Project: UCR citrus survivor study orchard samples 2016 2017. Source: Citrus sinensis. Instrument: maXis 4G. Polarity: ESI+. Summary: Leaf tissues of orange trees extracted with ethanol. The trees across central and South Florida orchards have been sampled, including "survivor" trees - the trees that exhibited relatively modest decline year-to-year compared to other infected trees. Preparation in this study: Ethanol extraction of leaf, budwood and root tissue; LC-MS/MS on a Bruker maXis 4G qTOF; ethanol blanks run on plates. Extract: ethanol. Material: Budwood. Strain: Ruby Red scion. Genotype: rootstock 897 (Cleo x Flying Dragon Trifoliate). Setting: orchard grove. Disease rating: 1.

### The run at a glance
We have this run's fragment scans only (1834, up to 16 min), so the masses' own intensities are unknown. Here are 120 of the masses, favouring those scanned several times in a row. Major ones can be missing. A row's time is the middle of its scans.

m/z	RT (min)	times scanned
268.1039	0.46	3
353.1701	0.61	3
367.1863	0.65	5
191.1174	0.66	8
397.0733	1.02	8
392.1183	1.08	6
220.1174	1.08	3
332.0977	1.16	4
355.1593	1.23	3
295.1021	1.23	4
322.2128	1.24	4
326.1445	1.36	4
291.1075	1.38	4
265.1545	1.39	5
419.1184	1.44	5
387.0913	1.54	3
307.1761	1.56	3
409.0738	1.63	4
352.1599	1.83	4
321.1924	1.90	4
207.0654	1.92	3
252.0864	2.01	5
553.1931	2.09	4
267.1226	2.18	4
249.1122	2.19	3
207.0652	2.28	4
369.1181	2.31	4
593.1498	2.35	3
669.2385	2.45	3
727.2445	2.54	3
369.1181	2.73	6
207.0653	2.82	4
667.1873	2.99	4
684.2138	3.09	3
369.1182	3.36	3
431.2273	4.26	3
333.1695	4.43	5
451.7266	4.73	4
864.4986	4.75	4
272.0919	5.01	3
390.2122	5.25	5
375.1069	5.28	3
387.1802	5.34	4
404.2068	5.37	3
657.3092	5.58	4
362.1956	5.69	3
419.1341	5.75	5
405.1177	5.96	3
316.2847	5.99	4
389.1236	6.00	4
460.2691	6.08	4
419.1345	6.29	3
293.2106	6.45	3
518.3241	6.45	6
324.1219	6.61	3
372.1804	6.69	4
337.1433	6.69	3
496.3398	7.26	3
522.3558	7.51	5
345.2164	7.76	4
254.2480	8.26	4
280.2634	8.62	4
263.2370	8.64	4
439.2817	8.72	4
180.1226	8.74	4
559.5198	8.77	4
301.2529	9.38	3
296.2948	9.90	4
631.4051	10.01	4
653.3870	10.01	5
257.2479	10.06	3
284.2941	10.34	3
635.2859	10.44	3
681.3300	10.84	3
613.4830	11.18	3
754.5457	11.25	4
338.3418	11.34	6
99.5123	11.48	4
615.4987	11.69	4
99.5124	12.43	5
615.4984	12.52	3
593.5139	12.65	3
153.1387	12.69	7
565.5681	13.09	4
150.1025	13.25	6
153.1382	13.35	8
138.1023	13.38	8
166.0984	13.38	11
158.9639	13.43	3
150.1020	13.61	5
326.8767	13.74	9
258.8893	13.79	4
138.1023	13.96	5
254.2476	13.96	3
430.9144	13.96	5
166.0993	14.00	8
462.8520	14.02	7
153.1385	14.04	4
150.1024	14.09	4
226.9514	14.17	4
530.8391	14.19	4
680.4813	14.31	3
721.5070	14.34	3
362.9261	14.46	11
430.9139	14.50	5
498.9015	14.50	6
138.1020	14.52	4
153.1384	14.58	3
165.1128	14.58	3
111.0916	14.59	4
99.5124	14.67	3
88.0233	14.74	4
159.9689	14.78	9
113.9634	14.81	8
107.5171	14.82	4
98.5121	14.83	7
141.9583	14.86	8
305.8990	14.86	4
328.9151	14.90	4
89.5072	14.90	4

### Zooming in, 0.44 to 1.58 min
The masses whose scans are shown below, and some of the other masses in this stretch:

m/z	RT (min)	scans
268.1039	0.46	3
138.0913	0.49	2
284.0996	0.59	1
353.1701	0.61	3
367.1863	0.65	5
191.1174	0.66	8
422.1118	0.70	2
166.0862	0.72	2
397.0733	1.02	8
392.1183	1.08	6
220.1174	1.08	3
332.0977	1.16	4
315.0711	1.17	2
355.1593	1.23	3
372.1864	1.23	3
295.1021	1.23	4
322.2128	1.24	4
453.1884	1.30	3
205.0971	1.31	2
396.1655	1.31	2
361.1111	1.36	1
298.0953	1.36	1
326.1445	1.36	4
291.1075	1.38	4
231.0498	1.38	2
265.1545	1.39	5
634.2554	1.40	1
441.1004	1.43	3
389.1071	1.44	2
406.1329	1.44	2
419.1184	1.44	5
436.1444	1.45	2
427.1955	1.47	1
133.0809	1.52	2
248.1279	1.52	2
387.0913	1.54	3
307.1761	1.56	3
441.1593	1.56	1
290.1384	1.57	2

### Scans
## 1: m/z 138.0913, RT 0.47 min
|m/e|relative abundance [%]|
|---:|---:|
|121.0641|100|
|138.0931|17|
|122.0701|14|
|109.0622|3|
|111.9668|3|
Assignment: Ion formula C8H12NO+; adduct and structure open.
Fragment ions:
  121.0641 C8H9O+ (NH3 lost)

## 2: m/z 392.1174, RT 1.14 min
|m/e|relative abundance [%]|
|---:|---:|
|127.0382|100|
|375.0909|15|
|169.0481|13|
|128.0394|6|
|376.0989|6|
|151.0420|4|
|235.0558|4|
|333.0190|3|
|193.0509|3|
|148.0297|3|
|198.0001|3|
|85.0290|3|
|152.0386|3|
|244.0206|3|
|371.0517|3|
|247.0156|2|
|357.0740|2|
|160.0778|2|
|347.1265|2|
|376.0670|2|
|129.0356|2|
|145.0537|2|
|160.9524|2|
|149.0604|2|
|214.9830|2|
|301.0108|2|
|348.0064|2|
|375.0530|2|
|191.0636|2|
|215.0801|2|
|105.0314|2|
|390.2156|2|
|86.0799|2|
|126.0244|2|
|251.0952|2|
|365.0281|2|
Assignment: C15H22NO11+; most likely C15H18O11 as [M+NH4]+. No structure assigned.
Fragment ions:
  375.0909 C15H19O11+ (NH3 lost)
  169.0481 C8H9O4+
  127.0382 C6H7O3+
Possible structures for C15H18O11 [M+NH4]+ (probability):
  O=C(O)CC(=O)OCC1OC(Oc2cc(O)cc(O)c2)C(O)C(O)C1O (in silico) 18%
  not listed 82%

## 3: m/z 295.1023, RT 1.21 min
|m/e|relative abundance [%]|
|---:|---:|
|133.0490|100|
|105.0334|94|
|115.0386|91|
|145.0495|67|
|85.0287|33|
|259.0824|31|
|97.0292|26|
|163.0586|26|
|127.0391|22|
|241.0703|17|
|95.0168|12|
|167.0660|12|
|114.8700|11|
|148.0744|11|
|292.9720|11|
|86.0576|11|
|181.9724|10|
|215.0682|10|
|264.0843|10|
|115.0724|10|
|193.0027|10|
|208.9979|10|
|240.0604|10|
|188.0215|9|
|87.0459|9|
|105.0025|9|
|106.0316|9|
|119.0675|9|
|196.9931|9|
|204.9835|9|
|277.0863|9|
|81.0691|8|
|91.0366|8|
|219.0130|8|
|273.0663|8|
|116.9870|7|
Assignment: Ion formula C11H19O9+; adduct and structure open. May be an in-source fragment.
Fragment ions:
  241.0703 C11H13O6+ (3 H2O lost)
  145.0495 C6H9O4+ (C5H10O5 lost)
  133.0490 C5H9O4+ (C6H10O5 lost)
  127.0391 C6H7O3+ (C5H12O6 lost)
  115.0386 C5H7O3+ (C6H12O6 lost)
  105.0334 C7H5O+
  85.0287 C4H5O2+
  81.0691 C6H9+

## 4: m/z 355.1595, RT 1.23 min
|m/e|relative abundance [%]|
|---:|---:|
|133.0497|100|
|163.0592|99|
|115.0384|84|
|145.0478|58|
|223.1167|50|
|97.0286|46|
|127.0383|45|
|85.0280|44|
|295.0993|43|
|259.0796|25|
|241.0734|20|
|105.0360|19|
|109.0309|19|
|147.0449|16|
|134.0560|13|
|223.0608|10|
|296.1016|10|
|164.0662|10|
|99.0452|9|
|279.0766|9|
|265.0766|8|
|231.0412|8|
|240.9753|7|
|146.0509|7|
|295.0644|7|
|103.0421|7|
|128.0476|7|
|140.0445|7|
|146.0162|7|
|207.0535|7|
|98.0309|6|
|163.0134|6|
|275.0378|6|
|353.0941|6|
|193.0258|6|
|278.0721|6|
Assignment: C14H27O10+; most likely C14H26O10 as [M+H]+. No structure assigned. Likely class: Organooxygen compounds.
Fragment ions:
  259.0796 C11H15O7+
  223.1167 C9H19O6+ (C5H8O4 lost)
  163.0592 C6H11O5+ (C8H16O5 lost)
  133.0497 C5H9O4+
  127.0383 C6H7O3+
  115.0384 C5H7O3+
  97.0286 C5H5O2+
  85.0280 C4H5O2+

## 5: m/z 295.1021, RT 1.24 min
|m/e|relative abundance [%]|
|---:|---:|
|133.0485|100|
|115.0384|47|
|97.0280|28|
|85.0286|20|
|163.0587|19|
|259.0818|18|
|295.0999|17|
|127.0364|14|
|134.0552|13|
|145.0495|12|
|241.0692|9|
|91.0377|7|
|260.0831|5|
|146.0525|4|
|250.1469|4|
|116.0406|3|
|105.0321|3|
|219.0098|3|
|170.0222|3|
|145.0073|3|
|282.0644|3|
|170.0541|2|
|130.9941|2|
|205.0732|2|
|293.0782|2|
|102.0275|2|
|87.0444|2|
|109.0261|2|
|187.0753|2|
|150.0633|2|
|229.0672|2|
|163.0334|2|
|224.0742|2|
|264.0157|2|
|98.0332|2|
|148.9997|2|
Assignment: Ion formula C11H19O9+; adduct and structure open. May be an in-source fragment.
Fragment ions:
  295.0999 C11H19O9+ precursor
  241.0692 C11H13O6+ (3 H2O lost)
  163.0587 C6H11O5+ (C5H8O4 lost)
  145.0495 C6H9O4+ (C5H10O5 lost)
  133.0485 C5H9O4+ (C6H10O5 lost)
  115.0384 C5H7O3+ (C6H12O6 lost)
  97.0280 C5H5O2+ (C6H14O7 lost)
  91.0377 C3H7O3+
  85.0286 C4H5O2+

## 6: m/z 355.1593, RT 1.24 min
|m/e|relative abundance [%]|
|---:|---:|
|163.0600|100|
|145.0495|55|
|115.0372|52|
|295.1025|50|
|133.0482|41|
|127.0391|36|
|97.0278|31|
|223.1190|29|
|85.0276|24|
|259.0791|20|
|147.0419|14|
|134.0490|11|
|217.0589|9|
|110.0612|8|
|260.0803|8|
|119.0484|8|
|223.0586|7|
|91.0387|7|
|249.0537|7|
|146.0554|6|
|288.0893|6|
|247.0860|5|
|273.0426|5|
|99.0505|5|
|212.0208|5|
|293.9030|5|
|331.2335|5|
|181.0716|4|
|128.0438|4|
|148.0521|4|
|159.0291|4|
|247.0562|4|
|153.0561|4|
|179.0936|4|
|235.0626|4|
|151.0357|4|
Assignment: C14H27O10+; most likely C14H26O10 as [M+H]+. No structure assigned. Likely class: Organooxygen compounds.
Fragment ions:
  295.1025 C11H19O9+ (C3H8O lost)
  223.0586 C11H11O5+
  163.0600 C6H11O5+ (C8H16O5 lost)
  159.0291 C6H7O5+
  145.0495 C6H9O4+
  133.0482 C5H9O4+
  127.0391 C6H7O3+
  119.0484 C8H7O+
  97.0278 C5H5O2+
  91.0387 C3H7O3+
  85.0276 C4H5O2+

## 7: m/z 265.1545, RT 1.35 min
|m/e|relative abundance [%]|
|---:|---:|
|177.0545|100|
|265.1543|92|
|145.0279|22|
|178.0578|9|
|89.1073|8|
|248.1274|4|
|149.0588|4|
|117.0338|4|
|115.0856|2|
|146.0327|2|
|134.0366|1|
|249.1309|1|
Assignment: Feruloylputrescine, C14H20N2O3, [M+H]+, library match (level 2). SMILES COc1cc(C=CC(=O)NCCCCN)ccc1O. (Phenylpropanoids and polyketides / Cinnamic acids and derivatives).
Fragment ions:
  265.1543 C14H21N2O3+ precursor
  248.1274 C14H18NO3+ (NH3 lost)
  177.0545 C10H9O3+ feruloyl acylium
  149.0588 C9H9O2+ (*C=Cc1ccc(O)c(OC)c1)
  145.0279 C9H5O2+
  117.0338 C8H5O+ (C6H16N2O2 lost)
  115.0856 C5H11N2O+ (*C(=O)NCCCCN)
  89.1073 C4H13N2+ (*NCCCCN)

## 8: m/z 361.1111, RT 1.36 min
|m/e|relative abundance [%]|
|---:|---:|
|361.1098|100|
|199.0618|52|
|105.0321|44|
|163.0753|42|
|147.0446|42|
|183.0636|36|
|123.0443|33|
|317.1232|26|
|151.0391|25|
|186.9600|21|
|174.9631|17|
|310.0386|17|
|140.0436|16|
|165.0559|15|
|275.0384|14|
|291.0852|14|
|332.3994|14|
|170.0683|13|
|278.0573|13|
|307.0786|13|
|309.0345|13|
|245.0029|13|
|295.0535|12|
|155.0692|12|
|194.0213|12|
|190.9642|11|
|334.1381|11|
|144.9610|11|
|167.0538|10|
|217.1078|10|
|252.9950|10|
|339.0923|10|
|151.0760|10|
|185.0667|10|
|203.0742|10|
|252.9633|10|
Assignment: Mass differences fit 3 H2O to 307.0786. Fragments with one fitting formula: 123.0443 C7H7O2+. Formula: undetermined. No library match.

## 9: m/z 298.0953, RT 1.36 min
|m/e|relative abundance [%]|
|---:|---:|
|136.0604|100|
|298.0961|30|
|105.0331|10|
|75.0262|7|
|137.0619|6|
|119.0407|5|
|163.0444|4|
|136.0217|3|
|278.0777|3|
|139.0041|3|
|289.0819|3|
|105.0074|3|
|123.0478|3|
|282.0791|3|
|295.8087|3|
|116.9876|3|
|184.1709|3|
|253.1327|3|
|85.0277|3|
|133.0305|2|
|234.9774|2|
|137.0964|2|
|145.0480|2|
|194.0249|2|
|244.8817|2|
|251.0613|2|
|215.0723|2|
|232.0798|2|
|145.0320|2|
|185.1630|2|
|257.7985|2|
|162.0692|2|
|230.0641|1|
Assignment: [M+H]+ of C11H15N5O3S; a weak lead is 5'-methylthioadenosine, CSCC1OC(n2cnc3c(N)ncnc32)C(O)C1O or something close to it. This scan alone may not settle the call.
Fragment ions:
  298.0961 C11H16N5O3S+ precursor
  136.0604 C5H6N5+ (C6H10O3S lost)
  105.0331 C7H5O+ (C4H11N5O2S lost)
  75.0262 C3H7S+
Possible structures for C11H15N5O3S [M+H]+ (probability):
  5'-methylthioadenosine, CSCC1OC(n2cnc3c(N)ncnc32)C(O)C1O 31%
  CSC1C(O)C(CO)OC1n1cnc2c(N)ncnc21 7%
  not listed 62%

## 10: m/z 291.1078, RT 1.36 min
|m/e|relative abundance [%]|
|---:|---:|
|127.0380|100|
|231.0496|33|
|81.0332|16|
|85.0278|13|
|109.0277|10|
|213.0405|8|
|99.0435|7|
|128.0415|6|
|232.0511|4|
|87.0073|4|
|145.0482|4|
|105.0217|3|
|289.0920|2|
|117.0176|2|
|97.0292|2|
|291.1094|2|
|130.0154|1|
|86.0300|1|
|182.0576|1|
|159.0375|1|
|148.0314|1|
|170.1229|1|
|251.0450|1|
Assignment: Ion formula C12H19O8+; adduct and structure open. Likely class: Organooxygen compounds.
Fragment ions:
  291.1094 C12H19O8+ precursor
  231.0496 C9H11O7+ (C3H8O lost)
  127.0380 C6H7O3+ (C6H12O5 lost)
  109.0277 C6H5O2+ (C6H14O6 lost)
  99.0435 C5H7O2+ (C7H12O6 lost)
  85.0278 C4H5O2+
  81.0332 C5H5O+
Possible structures for C12H20O9 [M+H-H2O]+ (probability):
  CC(C)OC1OC(COC(=O)CC(=O)O)C(O)C(O)C1O (in silico) 18%
  not listed 82%

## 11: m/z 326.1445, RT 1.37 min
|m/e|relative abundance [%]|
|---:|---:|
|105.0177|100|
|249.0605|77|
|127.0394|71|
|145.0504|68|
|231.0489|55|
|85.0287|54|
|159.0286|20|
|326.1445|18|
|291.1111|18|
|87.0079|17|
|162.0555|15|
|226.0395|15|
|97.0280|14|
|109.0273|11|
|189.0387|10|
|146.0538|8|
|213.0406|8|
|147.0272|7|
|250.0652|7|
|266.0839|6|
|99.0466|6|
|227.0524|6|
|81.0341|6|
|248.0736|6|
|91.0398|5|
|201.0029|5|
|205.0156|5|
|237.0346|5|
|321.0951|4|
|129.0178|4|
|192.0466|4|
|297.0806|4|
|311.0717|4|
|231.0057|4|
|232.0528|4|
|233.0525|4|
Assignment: C12H24NO9+; most likely C12H20O9 as [M+NH4]+. No structure assigned. Likely class: Organooxygen compounds.
Fragment ions:
  326.1445 C12H24NO9+ precursor
  249.0605 C9H13O8+
  231.0489 C9H11O7+
  159.0286 C6H7O5+
  129.0178 C5H5O4+
  127.0394 C6H7O3+
  109.0273 C6H5O2+
  105.0177 C3H5O4+
  97.0280 C5H5O2+
  87.0079 C3H3O3+
  85.0287 C4H5O2+
  81.0341 C5H5O+
Possible structures for C12H20O9 [M+NH4]+ (probability):
  CC(C)OC1OC(COC(=O)CC(=O)O)C(O)C(O)C1O (in silico) 9%
  CCCOC1OC(COC(=O)CC(=O)O)C(O)C(O)C1O (in silico) 5%
  not listed 86%

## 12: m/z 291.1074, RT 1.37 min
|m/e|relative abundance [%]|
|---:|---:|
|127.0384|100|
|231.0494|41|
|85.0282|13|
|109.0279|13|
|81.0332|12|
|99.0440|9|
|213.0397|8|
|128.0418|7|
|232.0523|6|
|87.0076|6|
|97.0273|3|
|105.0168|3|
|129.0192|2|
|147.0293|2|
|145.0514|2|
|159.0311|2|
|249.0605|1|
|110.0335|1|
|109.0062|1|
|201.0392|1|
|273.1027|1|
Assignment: Comes out with scan 11, and together they fit one molecule, C12H20O9, as [M+NH4]+ there and [M+H-H2O]+ here. The ion is then C12H19O8+.
Fragment ions:
  231.0494 C9H11O7+ (C3H8O lost)
  213.0397 C9H9O6+
  127.0384 C6H7O3+ (C6H12O5 lost)
  109.0279 C6H5O2+ (C6H14O6 lost)
  99.0440 C5H7O2+ (C7H12O6 lost)
  87.0076 C3H3O3+
  85.0282 C4H5O2+
  81.0332 C5H5O+
Possible structures for C12H20O9 [M+H-H2O]+ (probability):
  CC(C)OC1OC(COC(=O)CC(=O)O)C(O)C(O)C1O (in silico) 18%
  not listed 82%

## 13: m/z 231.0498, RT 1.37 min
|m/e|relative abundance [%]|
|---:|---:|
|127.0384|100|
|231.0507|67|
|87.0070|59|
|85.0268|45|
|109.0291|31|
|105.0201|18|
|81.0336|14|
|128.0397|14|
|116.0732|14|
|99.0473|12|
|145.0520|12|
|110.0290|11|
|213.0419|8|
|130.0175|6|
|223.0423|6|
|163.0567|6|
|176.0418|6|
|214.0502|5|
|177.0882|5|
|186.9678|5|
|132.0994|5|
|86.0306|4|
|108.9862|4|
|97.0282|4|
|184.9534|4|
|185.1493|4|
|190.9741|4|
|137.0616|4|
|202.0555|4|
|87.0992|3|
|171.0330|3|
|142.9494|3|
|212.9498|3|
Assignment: Ion formula C9H11O7+; adduct and structure open. This scan alone may not settle the call.
Fragment ions:
  231.0507 C9H11O7+ precursor
  127.0384 C6H7O3+ (C3H4O4 lost)
  109.0291 C6H5O2+ (C3H6O5 lost)
  97.0282 C5H5O2+ (C4H6O5 lost)
  87.0070 C3H3O3+ (C6H8O4 lost)
  81.0336 C5H5O+ (C4H6O6 lost)
Possible structures for C9H10O7 [M+H]+ (probability):
  C=C(CC(=O)OC)C(=O)OC1COC(=O)O1 13%
  C=C(CC(=O)OC1COC(=O)O1)C(=O)OC 4%
  not listed 83%

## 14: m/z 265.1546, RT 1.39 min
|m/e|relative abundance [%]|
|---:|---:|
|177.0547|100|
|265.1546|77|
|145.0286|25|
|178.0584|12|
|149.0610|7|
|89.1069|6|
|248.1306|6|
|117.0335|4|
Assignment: C14H20N2O3, seen as [M+H]+. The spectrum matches Feruloylputrescine, c1c(C=CC(=O)NCCCCN)ccc(O)c1OC (MSI level 2). Compound class: Phenylpropanoids and polyketides > Cinnamic acids and derivatives.
Fragment ions:
  265.1546 C14H21N2O3+ precursor
  177.0547 C10H9O3+ feruloyl acylium
  145.0286 C9H5O2+
  117.0335 C8H5O+ (C6H16N2O2 lost)
  89.1069 C4H13N2+ (*NCCCCN)

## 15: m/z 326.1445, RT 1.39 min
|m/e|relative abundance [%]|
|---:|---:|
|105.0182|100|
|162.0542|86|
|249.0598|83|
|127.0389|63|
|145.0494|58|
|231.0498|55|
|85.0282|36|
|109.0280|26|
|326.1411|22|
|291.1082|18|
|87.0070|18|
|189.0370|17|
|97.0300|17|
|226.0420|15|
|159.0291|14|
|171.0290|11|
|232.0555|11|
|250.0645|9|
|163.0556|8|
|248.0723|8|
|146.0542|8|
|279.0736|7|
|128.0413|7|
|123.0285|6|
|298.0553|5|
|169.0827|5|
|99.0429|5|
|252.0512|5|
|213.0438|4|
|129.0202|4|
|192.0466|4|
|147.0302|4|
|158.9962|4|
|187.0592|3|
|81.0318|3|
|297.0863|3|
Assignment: Ion formula C12H24NO9+; adduct and structure open. Likely class: Organooxygen compounds.
Fragment ions:
  326.1411 C12H24NO9+ precursor
  249.0598 C9H13O8+
  231.0498 C9H11O7+
  171.0290 C7H7O5+
  162.0542 C9H8NO2+
  159.0291 C6H7O5+
  145.0494 C6H9O4+ (C6H15NO5 lost)
  127.0389 C6H7O3+
  123.0285 C3H7O5+
  109.0280 C6H5O2+
  105.0182 C3H5O4+
  99.0429 C5H7O2+
  87.0070 C3H3O3+
  85.0282 C4H5O2+

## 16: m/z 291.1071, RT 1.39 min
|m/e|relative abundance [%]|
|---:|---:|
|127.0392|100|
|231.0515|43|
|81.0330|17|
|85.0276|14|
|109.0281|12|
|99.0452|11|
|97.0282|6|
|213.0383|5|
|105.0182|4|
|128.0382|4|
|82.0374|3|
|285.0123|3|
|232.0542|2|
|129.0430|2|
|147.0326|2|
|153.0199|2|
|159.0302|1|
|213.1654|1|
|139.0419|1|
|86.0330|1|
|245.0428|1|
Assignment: Comes out with scan 11, and the two masses fit one molecule, C12H20O9, as [M+NH4]+ there and [M+H-H2O]+ here. The ion is then C12H19O8+.
Fragment ions:
  213.0383 C9H9O6+
  127.0392 C6H7O3+ (C6H12O5 lost)
  109.0281 C6H5O2+ (C6H14O6 lost)
  105.0182 C3H5O4+ (C9H14O4 lost)
  97.0282 C5H5O2+ (C7H14O6 lost)
  85.0276 C4H5O2+
  81.0330 C5H5O+
Possible structures for C12H20O9 [M+H-H2O]+ (probability):
  CC(C)OC1OC(COC(=O)CC(=O)O)C(O)C(O)C1O (in silico) 18%
  not listed 82%

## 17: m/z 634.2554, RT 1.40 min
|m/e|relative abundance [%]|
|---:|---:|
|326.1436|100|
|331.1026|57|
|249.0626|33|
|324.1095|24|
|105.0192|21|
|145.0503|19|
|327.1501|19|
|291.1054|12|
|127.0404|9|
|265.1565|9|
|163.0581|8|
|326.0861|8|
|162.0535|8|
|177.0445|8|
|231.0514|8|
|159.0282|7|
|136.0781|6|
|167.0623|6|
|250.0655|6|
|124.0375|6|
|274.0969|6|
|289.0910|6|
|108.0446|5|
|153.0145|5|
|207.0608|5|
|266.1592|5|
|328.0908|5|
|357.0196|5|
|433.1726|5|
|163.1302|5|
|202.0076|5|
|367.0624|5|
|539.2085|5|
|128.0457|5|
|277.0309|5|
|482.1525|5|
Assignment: Comes out with scan 11, and together they fit one molecule, C12H20O9, as [M+NH4]+ there and [2M+NH4]+ here. So this ion is probably C24H44NO18+.
Fragment ions:
  331.1026 C14H19O9+
  326.1436 C12H24NO9+
  326.0861 C14H16NO8+
  289.0910 C12H17O8+
  266.1592 C11H24NO6+
  249.0626 C12H11NO5+•
  162.0535 C9H8NO2+
  159.0282 C6H7O5+
  108.0446 C6H6NO+

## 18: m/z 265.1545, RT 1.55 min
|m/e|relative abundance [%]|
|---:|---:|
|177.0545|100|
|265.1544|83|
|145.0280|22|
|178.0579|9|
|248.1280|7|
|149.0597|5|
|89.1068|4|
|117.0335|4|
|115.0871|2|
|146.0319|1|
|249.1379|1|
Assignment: [M+H]+ of Feruloylputrescine (C14H20N2O3); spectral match. COc1cc(C=CC(=O)NCCCCN)ccc1O A positional isomer or stereoisomer could give the same spectrum. Belongs to Phenylpropanoids and polyketides > Cinnamic acids and derivatives.
Fragment ions:
  265.1544 C14H21N2O3+ precursor
  248.1280 C14H18NO3+ (NH3 lost)
  177.0545 C10H9O3+ feruloyl acylium
  149.0597 C9H9O2+ (*C=Cc1ccc(O)c(OC)c1)
  145.0280 C9H5O2+
  117.0335 C8H5O+ (C6H16N2O2 lost)
  115.0871 C5H11N2O+ (*C(=O)NCCCCN)
  89.1068 C4H13N2+ (*NCCCCN)

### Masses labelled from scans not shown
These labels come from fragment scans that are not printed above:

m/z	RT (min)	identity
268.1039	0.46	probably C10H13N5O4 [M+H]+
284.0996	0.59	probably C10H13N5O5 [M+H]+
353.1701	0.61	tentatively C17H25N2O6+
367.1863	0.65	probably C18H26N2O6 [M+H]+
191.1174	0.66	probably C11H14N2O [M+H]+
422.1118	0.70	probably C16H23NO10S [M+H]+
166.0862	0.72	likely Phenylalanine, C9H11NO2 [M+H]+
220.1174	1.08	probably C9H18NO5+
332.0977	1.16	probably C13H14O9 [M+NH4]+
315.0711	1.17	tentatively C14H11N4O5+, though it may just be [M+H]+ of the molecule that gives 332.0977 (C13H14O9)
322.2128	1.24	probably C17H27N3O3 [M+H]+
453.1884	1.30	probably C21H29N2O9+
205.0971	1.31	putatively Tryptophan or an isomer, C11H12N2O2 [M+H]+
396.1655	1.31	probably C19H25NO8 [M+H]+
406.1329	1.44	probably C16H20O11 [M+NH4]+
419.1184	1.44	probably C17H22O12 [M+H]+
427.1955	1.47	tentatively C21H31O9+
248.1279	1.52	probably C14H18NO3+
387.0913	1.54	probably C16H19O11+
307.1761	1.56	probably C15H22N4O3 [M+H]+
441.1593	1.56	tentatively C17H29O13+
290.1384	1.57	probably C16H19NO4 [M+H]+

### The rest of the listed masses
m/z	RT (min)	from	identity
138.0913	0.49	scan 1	C8H12NO+
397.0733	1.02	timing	probably [M+Na]+ of the molecule that gives 392.1183 (C15H18O11)
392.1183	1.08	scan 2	probably C15H18O11 [M+NH4]+
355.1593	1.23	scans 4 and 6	probably C14H26O10 [M+H]+
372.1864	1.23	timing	probably [M+NH4]+ of the molecule that gives 355.1593 (C14H26O10)
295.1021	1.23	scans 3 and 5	C11H19O9+
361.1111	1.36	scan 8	unassigned
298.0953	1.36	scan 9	tentatively 5'-methylthioadenosine or an isomer, C11H15N5O3S [M+H]+
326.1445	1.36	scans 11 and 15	probably C12H20O9 [M+NH4]+
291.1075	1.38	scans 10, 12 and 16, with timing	probably [M+H-H2O]+ of the molecule that gives 326.1445 (C12H20O9)
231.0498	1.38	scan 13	probably C9H11O7+
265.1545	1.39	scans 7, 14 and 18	putatively Feruloylputrescine, C14H20N2O3 [M+H]+
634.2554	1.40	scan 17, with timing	probably [2M+NH4]+ of the molecule that gives 326.1445 (C12H20O9)
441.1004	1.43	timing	probably [M+Na]+ of the molecule that gives 419.1184 (C17H22O12)
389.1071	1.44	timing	probably [M+H]+ of the molecule that gives 406.1329 (C16H20O11)
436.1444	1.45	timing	probably [M+NH4]+ of the molecule that gives 419.1184 (C17H22O12)
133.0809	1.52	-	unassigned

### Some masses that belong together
- At 1.08 min, 2 masses probably come from one molecule, C15H18O11: 392.1183 [M+NH4]+ and 397.0733 [M+Na]+.
- At 1.23 min, 2 masses probably come from one molecule, C14H26O10: 355.1593 [M+H]+ and 372.1864 [M+NH4]+.
- At 1.36 min, 3 masses probably come from one molecule, C12H20O9: 326.1445 [M+NH4]+, 291.1075 [M+H-H2O]+ and 634.2554 [2M+NH4]+.
- At 1.44 min, 2 masses probably come from one molecule, C16H20O11: 406.1329 [M+NH4]+ and 389.1071 [M+H]+.
- At 1.44 min, 3 masses probably come from one molecule, C17H22O12: 419.1184 [M+H]+, 441.1004 [M+Na]+ and 436.1444 [M+NH4]+.